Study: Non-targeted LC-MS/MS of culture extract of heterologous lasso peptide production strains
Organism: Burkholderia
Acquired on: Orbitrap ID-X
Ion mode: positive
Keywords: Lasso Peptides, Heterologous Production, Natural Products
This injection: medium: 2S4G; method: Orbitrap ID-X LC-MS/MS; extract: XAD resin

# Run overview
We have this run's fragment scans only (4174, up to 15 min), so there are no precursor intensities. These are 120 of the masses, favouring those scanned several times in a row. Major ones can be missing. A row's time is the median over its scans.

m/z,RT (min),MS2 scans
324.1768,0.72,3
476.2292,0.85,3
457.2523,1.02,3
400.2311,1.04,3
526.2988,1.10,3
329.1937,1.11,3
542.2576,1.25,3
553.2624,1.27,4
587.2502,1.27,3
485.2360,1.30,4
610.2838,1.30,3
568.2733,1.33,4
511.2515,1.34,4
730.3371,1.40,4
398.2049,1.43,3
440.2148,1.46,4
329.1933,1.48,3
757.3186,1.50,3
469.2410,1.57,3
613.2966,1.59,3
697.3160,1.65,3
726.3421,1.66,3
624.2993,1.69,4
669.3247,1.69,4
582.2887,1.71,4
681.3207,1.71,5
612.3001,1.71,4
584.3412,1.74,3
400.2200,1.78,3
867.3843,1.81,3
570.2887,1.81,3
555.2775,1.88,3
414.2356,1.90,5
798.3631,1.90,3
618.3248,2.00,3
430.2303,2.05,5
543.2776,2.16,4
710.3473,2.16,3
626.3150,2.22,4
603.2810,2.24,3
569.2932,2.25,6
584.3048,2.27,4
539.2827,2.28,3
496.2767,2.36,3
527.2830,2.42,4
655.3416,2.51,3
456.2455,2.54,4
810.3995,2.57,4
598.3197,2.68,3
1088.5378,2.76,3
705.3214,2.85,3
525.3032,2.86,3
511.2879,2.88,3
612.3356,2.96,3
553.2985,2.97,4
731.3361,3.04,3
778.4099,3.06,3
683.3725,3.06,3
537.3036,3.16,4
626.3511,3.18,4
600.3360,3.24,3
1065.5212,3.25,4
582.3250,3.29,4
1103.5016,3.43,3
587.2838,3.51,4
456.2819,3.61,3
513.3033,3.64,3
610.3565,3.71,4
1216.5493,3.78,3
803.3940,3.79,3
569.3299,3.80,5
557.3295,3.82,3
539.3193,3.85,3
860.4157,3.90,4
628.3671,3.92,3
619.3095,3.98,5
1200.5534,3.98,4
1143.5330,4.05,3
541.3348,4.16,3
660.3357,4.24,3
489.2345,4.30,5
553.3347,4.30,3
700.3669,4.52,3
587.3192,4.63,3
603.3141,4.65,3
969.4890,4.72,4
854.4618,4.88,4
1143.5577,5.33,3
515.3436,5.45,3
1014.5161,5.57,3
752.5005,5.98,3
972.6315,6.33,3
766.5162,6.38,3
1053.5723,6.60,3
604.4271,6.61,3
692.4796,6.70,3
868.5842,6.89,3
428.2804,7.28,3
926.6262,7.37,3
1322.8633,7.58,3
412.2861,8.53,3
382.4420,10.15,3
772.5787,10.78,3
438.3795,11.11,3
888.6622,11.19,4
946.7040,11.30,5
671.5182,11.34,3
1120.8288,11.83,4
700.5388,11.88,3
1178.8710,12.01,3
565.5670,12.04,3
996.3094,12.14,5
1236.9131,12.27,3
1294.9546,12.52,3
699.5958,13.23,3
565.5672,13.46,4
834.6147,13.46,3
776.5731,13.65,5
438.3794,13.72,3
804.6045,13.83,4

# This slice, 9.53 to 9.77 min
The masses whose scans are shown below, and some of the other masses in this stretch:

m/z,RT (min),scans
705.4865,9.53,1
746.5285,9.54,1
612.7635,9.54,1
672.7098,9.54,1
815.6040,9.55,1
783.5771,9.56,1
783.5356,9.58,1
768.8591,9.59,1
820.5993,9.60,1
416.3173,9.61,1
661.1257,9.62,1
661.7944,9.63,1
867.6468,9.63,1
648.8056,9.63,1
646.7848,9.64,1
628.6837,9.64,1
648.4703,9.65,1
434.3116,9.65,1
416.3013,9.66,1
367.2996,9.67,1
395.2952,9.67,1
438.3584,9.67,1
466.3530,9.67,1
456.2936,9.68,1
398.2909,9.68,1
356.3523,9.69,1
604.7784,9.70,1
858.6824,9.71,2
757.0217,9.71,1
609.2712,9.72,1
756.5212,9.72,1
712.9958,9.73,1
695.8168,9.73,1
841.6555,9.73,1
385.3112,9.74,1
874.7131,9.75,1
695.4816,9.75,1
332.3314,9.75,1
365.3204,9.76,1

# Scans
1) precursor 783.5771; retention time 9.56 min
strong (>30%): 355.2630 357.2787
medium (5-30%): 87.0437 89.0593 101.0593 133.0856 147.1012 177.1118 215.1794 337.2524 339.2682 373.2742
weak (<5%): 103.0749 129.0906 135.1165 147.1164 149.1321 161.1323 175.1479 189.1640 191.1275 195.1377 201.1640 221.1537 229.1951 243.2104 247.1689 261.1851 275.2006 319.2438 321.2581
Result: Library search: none. Formula: undetermined. Low-mass fragments fit 89.0593 C4H9O2+, 87.0437 C4H7O2+.

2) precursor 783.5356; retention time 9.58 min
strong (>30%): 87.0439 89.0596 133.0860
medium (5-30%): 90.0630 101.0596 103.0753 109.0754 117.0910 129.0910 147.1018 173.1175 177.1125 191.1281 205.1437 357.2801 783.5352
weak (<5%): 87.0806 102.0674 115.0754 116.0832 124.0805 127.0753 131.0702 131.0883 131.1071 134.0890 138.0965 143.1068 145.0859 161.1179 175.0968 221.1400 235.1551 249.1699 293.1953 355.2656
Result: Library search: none. Formula: undetermined. Low-mass fragments fit 173.1175 C9H17O3+, 147.1018 C7H15O3+, 133.0860 C6H13O3+, 129.0910 C7H13O2+, 117.0910 C6H13O2+, 103.0753 C5H11O2+, 101.0596 C5H9O2+, 89.0596 C4H9O2+, 87.0439 C4H7O2+.

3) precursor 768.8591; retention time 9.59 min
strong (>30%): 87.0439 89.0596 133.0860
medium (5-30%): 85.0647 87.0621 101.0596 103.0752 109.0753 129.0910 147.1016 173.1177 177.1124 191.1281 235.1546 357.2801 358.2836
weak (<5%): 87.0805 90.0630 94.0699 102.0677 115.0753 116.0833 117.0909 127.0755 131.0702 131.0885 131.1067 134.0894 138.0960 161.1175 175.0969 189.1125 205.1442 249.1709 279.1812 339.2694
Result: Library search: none. Formula: undetermined. Low-mass fragments fit 173.1177 C9H17O3+, 147.1016 C7H15O3+, 133.0860 C6H13O3+, 129.0910 C7H13O2+, 103.0752 C5H11O2+, 101.0596 C5H9O2+, 89.0596 C4H9O2+, 87.0439 C4H7O2+, 85.0647 C5H9O+.

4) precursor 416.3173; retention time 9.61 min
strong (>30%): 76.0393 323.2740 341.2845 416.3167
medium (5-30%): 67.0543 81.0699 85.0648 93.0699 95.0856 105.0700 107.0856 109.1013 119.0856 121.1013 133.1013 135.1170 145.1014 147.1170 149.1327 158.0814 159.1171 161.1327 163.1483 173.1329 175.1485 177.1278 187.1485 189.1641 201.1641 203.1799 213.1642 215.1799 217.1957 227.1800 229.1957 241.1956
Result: Ion formula C26H42NO3+; adduct and structure open. Class: Steroids and steroid derivatives.
Peak formulas, by exact mass:
  67.0543 C5H7+
  76.0393 C2H6NO2+
  81.0699 C6H9+
  85.0648 C5H9O+
  93.0699 C7H9+
  95.0856 C7H11+
  105.0700 C8H9+
  107.0856 C8H11+
  109.1013 C8H13+
  119.0856 C9H11+
  121.1013 C9H13+
  133.1013 C10H13+
  135.1170 C10H15+
  145.1014 C11H13+
  147.1170 C11H15+
  149.1327 C11H17+
  158.0814 C7H12NO3+
  159.1171 C12H15+
  161.1327 C12H17+
  163.1483 C12H19+
  173.1329 C13H17+
  175.1485 C13H19+
  177.1278 C12H17O+
  187.1485 C14H19+
  189.1641 C14H21+
  201.1641 C15H21+
  203.1799 C15H23+
  213.1642 C16H21+
  215.1799 C16H23+
  217.1957 C16H25+ (C10H17NO3 lost)
  227.1800 C17H23+ (C9H19NO3 lost)
  229.1957 C17H25+ (C9H17NO3 lost)
  241.1956 C18H25+ (C8H17NO3 lost)
  323.2740 C24H35+ (C2H7NO3 lost)
  341.2845 C24H37O+ (C2H5NO2 lost)
  416.3167 precursor

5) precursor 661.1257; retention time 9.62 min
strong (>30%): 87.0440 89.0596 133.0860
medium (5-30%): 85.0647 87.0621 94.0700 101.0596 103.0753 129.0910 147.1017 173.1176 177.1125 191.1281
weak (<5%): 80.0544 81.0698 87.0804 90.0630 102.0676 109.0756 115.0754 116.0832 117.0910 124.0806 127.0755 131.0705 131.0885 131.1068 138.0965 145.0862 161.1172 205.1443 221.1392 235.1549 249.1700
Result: Ion C26H29O20+; neutral C26H28O20, RDBE 13; structure open.
Peak formulas, by exact mass:
  85.0647 C5H9O+
  87.0440 C4H7O2+
  89.0596 C4H9O2+
  101.0596 C5H9O2+
  103.0753 C5H11O2+
  117.0910 C6H13O2+
  129.0910 C7H13O2+
  133.0860 C6H13O3+
  147.1017 C7H15O3+
  173.1176 C9H17O3+
  177.1125 C8H17O4+
  191.1281 C9H19O4+

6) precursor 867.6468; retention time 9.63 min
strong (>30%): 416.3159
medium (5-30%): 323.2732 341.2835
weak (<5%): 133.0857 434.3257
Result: Ion formula C52H87N2O8+; adduct and structure open. Class: Steroids and steroid derivatives.
Peak formulas, by exact mass:
  323.2732 C24H35+
  341.2835 C24H37O+
  416.3159 C26H42NO3+

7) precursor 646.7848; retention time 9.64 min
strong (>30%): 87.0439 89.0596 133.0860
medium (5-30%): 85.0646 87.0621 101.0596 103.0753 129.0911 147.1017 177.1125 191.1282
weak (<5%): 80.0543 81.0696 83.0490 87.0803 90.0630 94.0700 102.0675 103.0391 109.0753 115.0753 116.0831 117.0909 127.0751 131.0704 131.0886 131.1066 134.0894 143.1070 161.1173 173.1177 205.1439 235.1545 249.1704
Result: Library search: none. Formula: undetermined. Low-mass fragments fit 147.1017 C7H15O3+, 133.0860 C6H13O3+, 129.0911 C7H13O2+, 103.0753 C5H11O2+, 101.0596 C5H9O2+, 89.0596 C4H9O2+, 87.0439 C4H7O2+, 85.0646 C5H9O+.

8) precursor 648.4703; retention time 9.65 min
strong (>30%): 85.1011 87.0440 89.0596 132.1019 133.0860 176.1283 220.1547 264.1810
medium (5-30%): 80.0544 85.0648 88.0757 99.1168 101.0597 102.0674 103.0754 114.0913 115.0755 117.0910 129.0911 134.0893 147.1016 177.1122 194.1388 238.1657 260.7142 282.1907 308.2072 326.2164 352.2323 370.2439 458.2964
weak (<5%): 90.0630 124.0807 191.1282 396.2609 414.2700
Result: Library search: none. Formula candidates: C34H66NO10+, score 0.35. Low-mass fragments fit 147.1016 C7H15O3+, 133.0860 C6H13O3+, 132.1019 C6H14NO2+, 129.0911 C7H13O2+, 117.0910 C6H13O2+, 115.0755 C6H11O2+, 114.0913 C6H12NO+, 103.0754 C5H11O2+, 101.0597 C5H9O2+, 99.1168 C7H15+, 89.0596 C4H9O2+, 88.0757 C4H10NO+, 87.0440 C4H7O2+, 85.1011 C6H13+, 85.0648 C5H9O+.

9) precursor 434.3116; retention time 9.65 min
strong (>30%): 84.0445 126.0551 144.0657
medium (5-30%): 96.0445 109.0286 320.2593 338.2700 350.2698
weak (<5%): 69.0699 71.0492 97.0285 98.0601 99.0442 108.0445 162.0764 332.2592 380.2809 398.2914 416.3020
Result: Ion C22H44NO7+, likely [M+H]+ of C22H43NO7; structure open. Class: Organooxygen compounds.
Peak formulas, by exact mass:
  84.0445 C4H6NO+
  96.0445 C5H6NO+
  98.0601 C5H8NO+
  109.0286 C6H5O2+
  126.0551 C6H8NO2+
  144.0657 C6H10NO3+
  320.2593 C20H34NO2+
  338.2700 C20H36NO3+
  350.2698 C21H36NO3+
  398.2914 C22H40NO5+ (2 H2O lost)
  416.3020 C22H42NO6+ (H2O lost)
Possible structures for C22H43NO7 [M+H]+ (probability):
  CCCCCCCCCCCCCC(O)CC(=O)NC1C(O)OC(CO)C(O)C1O (in silico) 8%
  CCCCCCCCCCCCCC(O)CC(=O)NC(C=O)C(O)C(O)C(O)CO (in silico) 7%
  not listed 85%

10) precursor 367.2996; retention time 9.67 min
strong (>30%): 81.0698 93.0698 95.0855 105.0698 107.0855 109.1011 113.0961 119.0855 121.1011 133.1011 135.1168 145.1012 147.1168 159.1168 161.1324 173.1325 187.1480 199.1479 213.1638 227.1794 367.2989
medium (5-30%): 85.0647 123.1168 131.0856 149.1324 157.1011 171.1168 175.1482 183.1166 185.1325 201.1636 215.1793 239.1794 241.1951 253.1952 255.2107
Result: The ion is best explained as C26H39O+.
Peak formulas, by exact mass:
  81.0698 C6H9+
  85.0647 C5H9O+
  93.0698 C7H9+
  95.0855 C7H11+
  105.0698 C8H9+
  107.0855 C8H11+
  109.1011 C8H13+
  113.0961 C7H13O+
  119.0855 C9H11+
  121.1011 C9H13+
  123.1168 C9H15+
  131.0856 C10H11+
  133.1011 C10H13+
  135.1168 C10H15+
  145.1012 C11H13+
  147.1168 C11H15+
  149.1324 C11H17+
  157.1011 C12H13+
  159.1168 C12H15+
  161.1324 C12H17+
  171.1168 C13H15+ (C13H24O lost)
  173.1325 C13H17+ (C13H22O lost)
  175.1482 C13H19+ (C13H20O lost)
  183.1166 C14H15+ (C12H24O lost)
  185.1325 C14H17+ (C12H22O lost)
  187.1480 C14H19+ (C12H20O lost)
  199.1479 C15H19+ (C11H20O lost)
  201.1636 C15H21+ (C11H18O lost)
  213.1638 C16H21+ (C10H18O lost)
  215.1793 C16H23+ (C10H16O lost)
  227.1794 C17H23+ (C9H16O lost)
  239.1794 C18H23+ (C8H16O lost)
  241.1951 C18H25+ (C8H14O lost)
  253.1952 C19H25+ (C7H14O lost)
  255.2107 C19H27+ (C7H12O lost)
  367.2989 precursor

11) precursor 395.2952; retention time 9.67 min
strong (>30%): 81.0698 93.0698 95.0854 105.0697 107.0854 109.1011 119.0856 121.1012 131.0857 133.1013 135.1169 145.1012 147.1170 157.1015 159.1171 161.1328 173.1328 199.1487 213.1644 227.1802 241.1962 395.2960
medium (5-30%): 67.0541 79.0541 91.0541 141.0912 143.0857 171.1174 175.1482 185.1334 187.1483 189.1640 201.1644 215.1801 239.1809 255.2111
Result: Ion formula C27H39O2+; adduct and structure open. Class: Steroids and steroid derivatives. May be an in-source fragment.
Peak formulas, by exact mass:
  67.0541 C5H7+
  79.0541 C6H7+
  81.0698 C6H9+
  91.0541 C7H7+
  93.0698 C7H9+
  95.0854 C7H11+
  105.0697 C8H9+
  107.0854 C8H11+
  109.1011 C8H13+
  119.0856 C9H11+
  121.1012 C9H13+
  131.0857 C10H11+
  133.1013 C10H13+
  135.1169 C10H15+
  141.0912 C8H13O2+
  143.0857 C11H11+
  145.1012 C11H13+
  147.1170 C11H15+
  157.1015 C12H13+
  159.1171 C12H15+
  161.1328 C12H17+
  171.1174 C13H15+
  173.1328 C13H17+
  175.1482 C13H19+
  185.1334 C14H17+
  187.1483 C14H19+
  189.1640 C14H21+
  199.1487 C15H19+ (C12H20O2 lost)
  201.1644 C15H21+ (C12H18O2 lost)
  213.1644 C16H21+ (C11H18O2 lost)
  215.1801 C16H23+ (C11H16O2 lost)
  227.1802 C17H23+ (C10H16O2 lost)
  241.1962 C18H25+ (C9H14O2 lost)
  255.2111 C19H27+ (C8H12O2 lost)
  395.2960 precursor

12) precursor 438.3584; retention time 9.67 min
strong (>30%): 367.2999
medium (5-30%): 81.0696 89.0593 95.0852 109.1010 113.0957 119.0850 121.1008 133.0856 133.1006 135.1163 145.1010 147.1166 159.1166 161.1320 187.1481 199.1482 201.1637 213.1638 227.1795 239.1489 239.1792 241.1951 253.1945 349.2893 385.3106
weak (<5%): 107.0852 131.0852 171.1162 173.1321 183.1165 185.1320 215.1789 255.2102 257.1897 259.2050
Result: Tentatively CCC(=O)CCC(C)C1CCC2C3C(O)CC4CC(O)CCC4(C)C3CC(O)C12C or a related isomer (C26H44O4, [M+NH4]+). Class: Steroids and steroid derivatives.
Peak formulas, by exact mass:
  81.0696 C6H9+
  95.0852 C7H11+
  107.0852 C8H11+
  109.1010 C8H13+
  113.0957 C7H13O+
  119.0850 C9H11+
  121.1008 C9H13+
  131.0852 C10H11+
  133.1006 C10H13+
  135.1163 C10H15+
  145.1010 C11H13+
  147.1166 C11H15+
  159.1166 C12H15+
  161.1320 C12H17+
  171.1162 C13H15+
  183.1165 C14H15+
  185.1320 C14H17+
  187.1481 C14H19+
  199.1482 C15H19+
  201.1637 C15H21+
  213.1638 C16H21+
  227.1795 C17H23+
  239.1792 C18H23+
  349.2893 C26H37+
  367.2999 C26H39O+
  385.3106 C26H41O2+ (2 H2O + NH3 lost)
Possible structures for C26H44O4 [M+NH4]+ (probability):
  CCC(=O)CCC(C)C1CCC2C3C(O)CC4CC(O)CCC4(C)C3CC(O)C12C 40%
  CC(C=O)CC(C)C1CCC2C3C(O)C(C)C4CC(O)CCC4(C)C3CC(O)C12C 7%
  CC(=O)CCC(C)C1CCC2C3C(O)CC4(C)CC(O)CCC4(C)C3CC(O)C12C 4%
  CCC(=O)CCC(C)C1CCC2C3CC(O)C4CC(O)CCC4(C)C3CC(O)C12C 4%
  not listed 45%

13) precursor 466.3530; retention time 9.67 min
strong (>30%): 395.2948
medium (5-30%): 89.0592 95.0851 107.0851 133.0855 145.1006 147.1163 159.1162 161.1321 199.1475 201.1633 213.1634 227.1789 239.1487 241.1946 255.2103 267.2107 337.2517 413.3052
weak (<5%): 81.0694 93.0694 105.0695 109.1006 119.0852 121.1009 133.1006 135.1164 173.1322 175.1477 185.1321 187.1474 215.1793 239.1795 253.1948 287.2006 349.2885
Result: Ion formula C27H48NO5+; adduct and structure open. Class: Steroids and steroid derivatives.
Peak formulas, by exact mass:
  81.0694 C6H9+
  95.0851 C7H11+
  105.0695 C8H9+
  107.0851 C8H11+
  109.1006 C8H13+
  121.1009 C9H13+
  133.1006 C10H13+
  135.1164 C10H15+
  145.1006 C11H13+
  147.1163 C11H15+
  159.1162 C12H15+
  161.1321 C12H17+
  173.1322 C13H17+
  175.1477 C13H19+
  187.1474 C14H19+
  199.1475 C15H19+
  201.1633 C15H21+
  213.1634 C16H21+
  215.1793 C16H23+
  227.1789 C17H23+
  241.1946 C18H25+
  253.1948 C19H25+
  255.2103 C19H27+
  337.2517 C24H33O+
  349.2885 C26H37+
  395.2948 C27H39O2+
  413.3052 C27H41O3+ (2 H2O + NH3 lost)

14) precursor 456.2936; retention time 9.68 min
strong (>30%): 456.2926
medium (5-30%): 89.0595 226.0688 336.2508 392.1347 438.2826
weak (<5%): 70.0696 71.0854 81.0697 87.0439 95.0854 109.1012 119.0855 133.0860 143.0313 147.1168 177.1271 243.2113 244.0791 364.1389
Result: Appears at about the same time as scan 9, and the two masses fit one molecule, C22H43NO7, as [M+H]+ there and [M+Na]+ here. So this ion is probably C22H43NNaO7+.
Peak formulas, by exact mass:
  71.0854 C5H11+
  81.0697 C6H9+
  87.0439 C4H7O2+
  89.0595 C4H9O2+
  95.0854 C7H11+
  109.1012 C8H13+
  119.0855 C9H11+
  133.0860 C6H13O3+
  143.0313 C4H8NaO4+
  147.1168 C11H15+
  177.1271 C12H17O+
  226.0688 C8H13NNaO5+
  243.2113 C18H27+
  244.0791 C8H15NNaO6+
  336.2508 C18H35NNaO3+ (C4H8O4 lost)
  438.2826 C22H41NNaO6+ (H2O lost)
  456.2926 precursor

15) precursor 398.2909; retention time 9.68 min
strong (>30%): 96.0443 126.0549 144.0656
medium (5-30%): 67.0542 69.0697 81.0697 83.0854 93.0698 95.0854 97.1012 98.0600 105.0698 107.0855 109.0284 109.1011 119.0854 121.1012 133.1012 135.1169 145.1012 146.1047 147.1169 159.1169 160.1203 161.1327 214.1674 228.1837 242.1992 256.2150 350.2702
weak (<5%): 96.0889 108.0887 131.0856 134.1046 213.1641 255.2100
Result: Comes out with scan 9, and together they fit one molecule, C22H43NO7, as [M+H]+ there and [M+H-2H2O]+ here. The ion is then C22H40NO5+.
Peak formulas, by exact mass:
  67.0542 C5H7+
  69.0697 C5H9+
  81.0697 C6H9+
  83.0854 C6H11+
  93.0698 C7H9+
  95.0854 C7H11+
  96.0443 C5H6NO+
  97.1012 C7H13+
  98.0600 C5H8NO+
  105.0698 C8H9+
  107.0855 C8H11+
  109.0284 C6H5O2+
  109.1011 C8H13+
  119.0854 C9H11+
  121.1012 C9H13+
  126.0549 C6H8NO2+
  131.0856 C10H11+
  133.1012 C10H13+
  135.1169 C10H15+
  144.0656 C6H10NO3+
  145.1012 C11H13+
  147.1169 C11H15+
  159.1169 C12H15+
  161.1327 C12H17+
  213.1641 C16H21+
  255.2100 C19H27+
  350.2702 C21H36NO3+ (CH4O2 lost)

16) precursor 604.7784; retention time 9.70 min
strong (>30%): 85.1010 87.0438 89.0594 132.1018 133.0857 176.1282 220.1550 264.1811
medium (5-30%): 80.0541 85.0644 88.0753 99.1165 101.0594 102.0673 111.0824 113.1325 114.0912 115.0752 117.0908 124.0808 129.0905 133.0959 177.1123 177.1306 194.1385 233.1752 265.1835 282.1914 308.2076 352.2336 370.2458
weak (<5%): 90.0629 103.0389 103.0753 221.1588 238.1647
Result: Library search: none. Formula: undetermined. Low-mass fragments fit 133.0857 C6H13O3+, 132.1018 C6H14NO2+, 117.0908 C6H13O2+, 115.0752 C6H11O2+, 114.0912 C6H12NO+, 113.1325 C8H17+, 99.1165 C7H15+, 89.0594 C4H9O2+, 88.0753 C4H10NO+, 87.0438 C4H7O2+, 85.1010 C6H13+.

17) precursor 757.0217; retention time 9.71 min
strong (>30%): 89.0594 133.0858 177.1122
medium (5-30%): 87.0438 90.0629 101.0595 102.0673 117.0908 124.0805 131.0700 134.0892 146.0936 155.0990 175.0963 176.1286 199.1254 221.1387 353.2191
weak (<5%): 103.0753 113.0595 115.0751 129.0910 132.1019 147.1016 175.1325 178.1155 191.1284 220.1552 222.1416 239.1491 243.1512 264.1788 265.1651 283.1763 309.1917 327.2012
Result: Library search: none. Formula: undetermined. Low-mass fragments fit 133.0858 C6H13O3+, 117.0908 C6H13O2+, 89.0594 C4H9O2+, 87.0438 C4H7O2+.

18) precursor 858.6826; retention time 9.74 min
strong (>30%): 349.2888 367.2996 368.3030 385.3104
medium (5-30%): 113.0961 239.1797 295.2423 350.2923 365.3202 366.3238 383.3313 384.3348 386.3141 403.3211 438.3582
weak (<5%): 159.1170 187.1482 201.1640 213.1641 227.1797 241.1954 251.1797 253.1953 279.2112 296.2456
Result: Comes out with scan 12, and together they fit one molecule, C26H44O4, as [M+NH4]+ there and [2M+NH4]+ here. The ion is then C52H92NO8+.
Peak formulas, by exact mass:
  113.0961 C7H13O+
  187.1482 C14H19+
  239.1797 C18H23+
  295.2423 C22H31+
  349.2888 C26H37+
  365.3202 C27H41+
  367.2996 C26H39O+
  383.3313 C27H43O+
  385.3104 C26H41O2+
  403.3211 C26H43O3+
  438.3582 C26H48NO4+

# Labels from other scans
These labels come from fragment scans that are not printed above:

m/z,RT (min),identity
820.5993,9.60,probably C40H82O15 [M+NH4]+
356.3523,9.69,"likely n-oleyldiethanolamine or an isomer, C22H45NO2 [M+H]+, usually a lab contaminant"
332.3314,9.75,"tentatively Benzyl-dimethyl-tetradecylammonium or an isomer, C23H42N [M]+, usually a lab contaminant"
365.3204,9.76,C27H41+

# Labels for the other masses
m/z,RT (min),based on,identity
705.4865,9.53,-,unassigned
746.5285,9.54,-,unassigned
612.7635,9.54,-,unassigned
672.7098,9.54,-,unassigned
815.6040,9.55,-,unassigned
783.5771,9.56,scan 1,unassigned
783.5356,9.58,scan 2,unassigned
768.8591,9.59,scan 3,unassigned
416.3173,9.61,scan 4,C26H42NO3+
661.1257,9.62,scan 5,C26H29O20+
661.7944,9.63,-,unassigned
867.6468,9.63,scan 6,C52H87N2O8+
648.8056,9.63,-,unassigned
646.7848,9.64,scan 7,unassigned
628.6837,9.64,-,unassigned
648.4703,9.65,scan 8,unassigned
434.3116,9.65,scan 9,probably C22H43NO7 [M+H]+
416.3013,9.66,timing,probably [M+H-H2O]+ of the molecule that gives 434.3116 (C22H43NO7)
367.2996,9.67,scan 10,C26H39O+
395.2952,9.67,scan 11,C27H39O2+
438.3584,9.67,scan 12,"tentatively CCC(=O)CCC(C)C1CCC2C3C(O)CC4CC(O)CCC4(C)C3CC(O)C12C or an isomer, C26H44O4 [M+NH4]+"
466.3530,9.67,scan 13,C27H48NO5+
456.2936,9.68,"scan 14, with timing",probably [M+Na]+ of the molecule that gives 434.3116 (C22H43NO7)
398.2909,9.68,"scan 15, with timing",probably [M+H-2H2O]+ of the molecule that gives 434.3116 (C22H43NO7)
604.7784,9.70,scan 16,unassigned
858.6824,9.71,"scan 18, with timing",probably [2M+NH4]+ of the molecule that gives 438.3584 (C26H44O4)
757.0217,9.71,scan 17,unassigned
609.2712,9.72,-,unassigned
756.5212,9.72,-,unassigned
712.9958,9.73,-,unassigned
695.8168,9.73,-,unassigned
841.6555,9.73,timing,probably [2M+H]+ of the molecule that gives 438.3584 (C26H44O4)
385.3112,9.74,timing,probably [M+H-2H2O]+ of the molecule that gives 438.3584 (C26H44O4)
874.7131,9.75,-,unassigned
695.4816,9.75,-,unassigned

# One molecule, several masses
- At 9.65 min, 4 masses probably come from one molecule, C22H43NO7: 434.3116 [M+H]+, 456.2936 [M+Na]+, 416.3013 [M+H-H2O]+ and 398.2909 [M+H-2H2O]+.
- At 9.67 min, 4 masses probably come from one molecule, tentatively CCC(=O)CCC(C)C1CCC2C3C(O)CC4CC(O)CCC4(C)C3CC(O)C12C or an isomer (C26H44O4): 438.3584 [M+NH4]+, 385.3112 [M+H-2H2O]+, 841.6555 [2M+H]+ and 858.6824 [2M+NH4]+.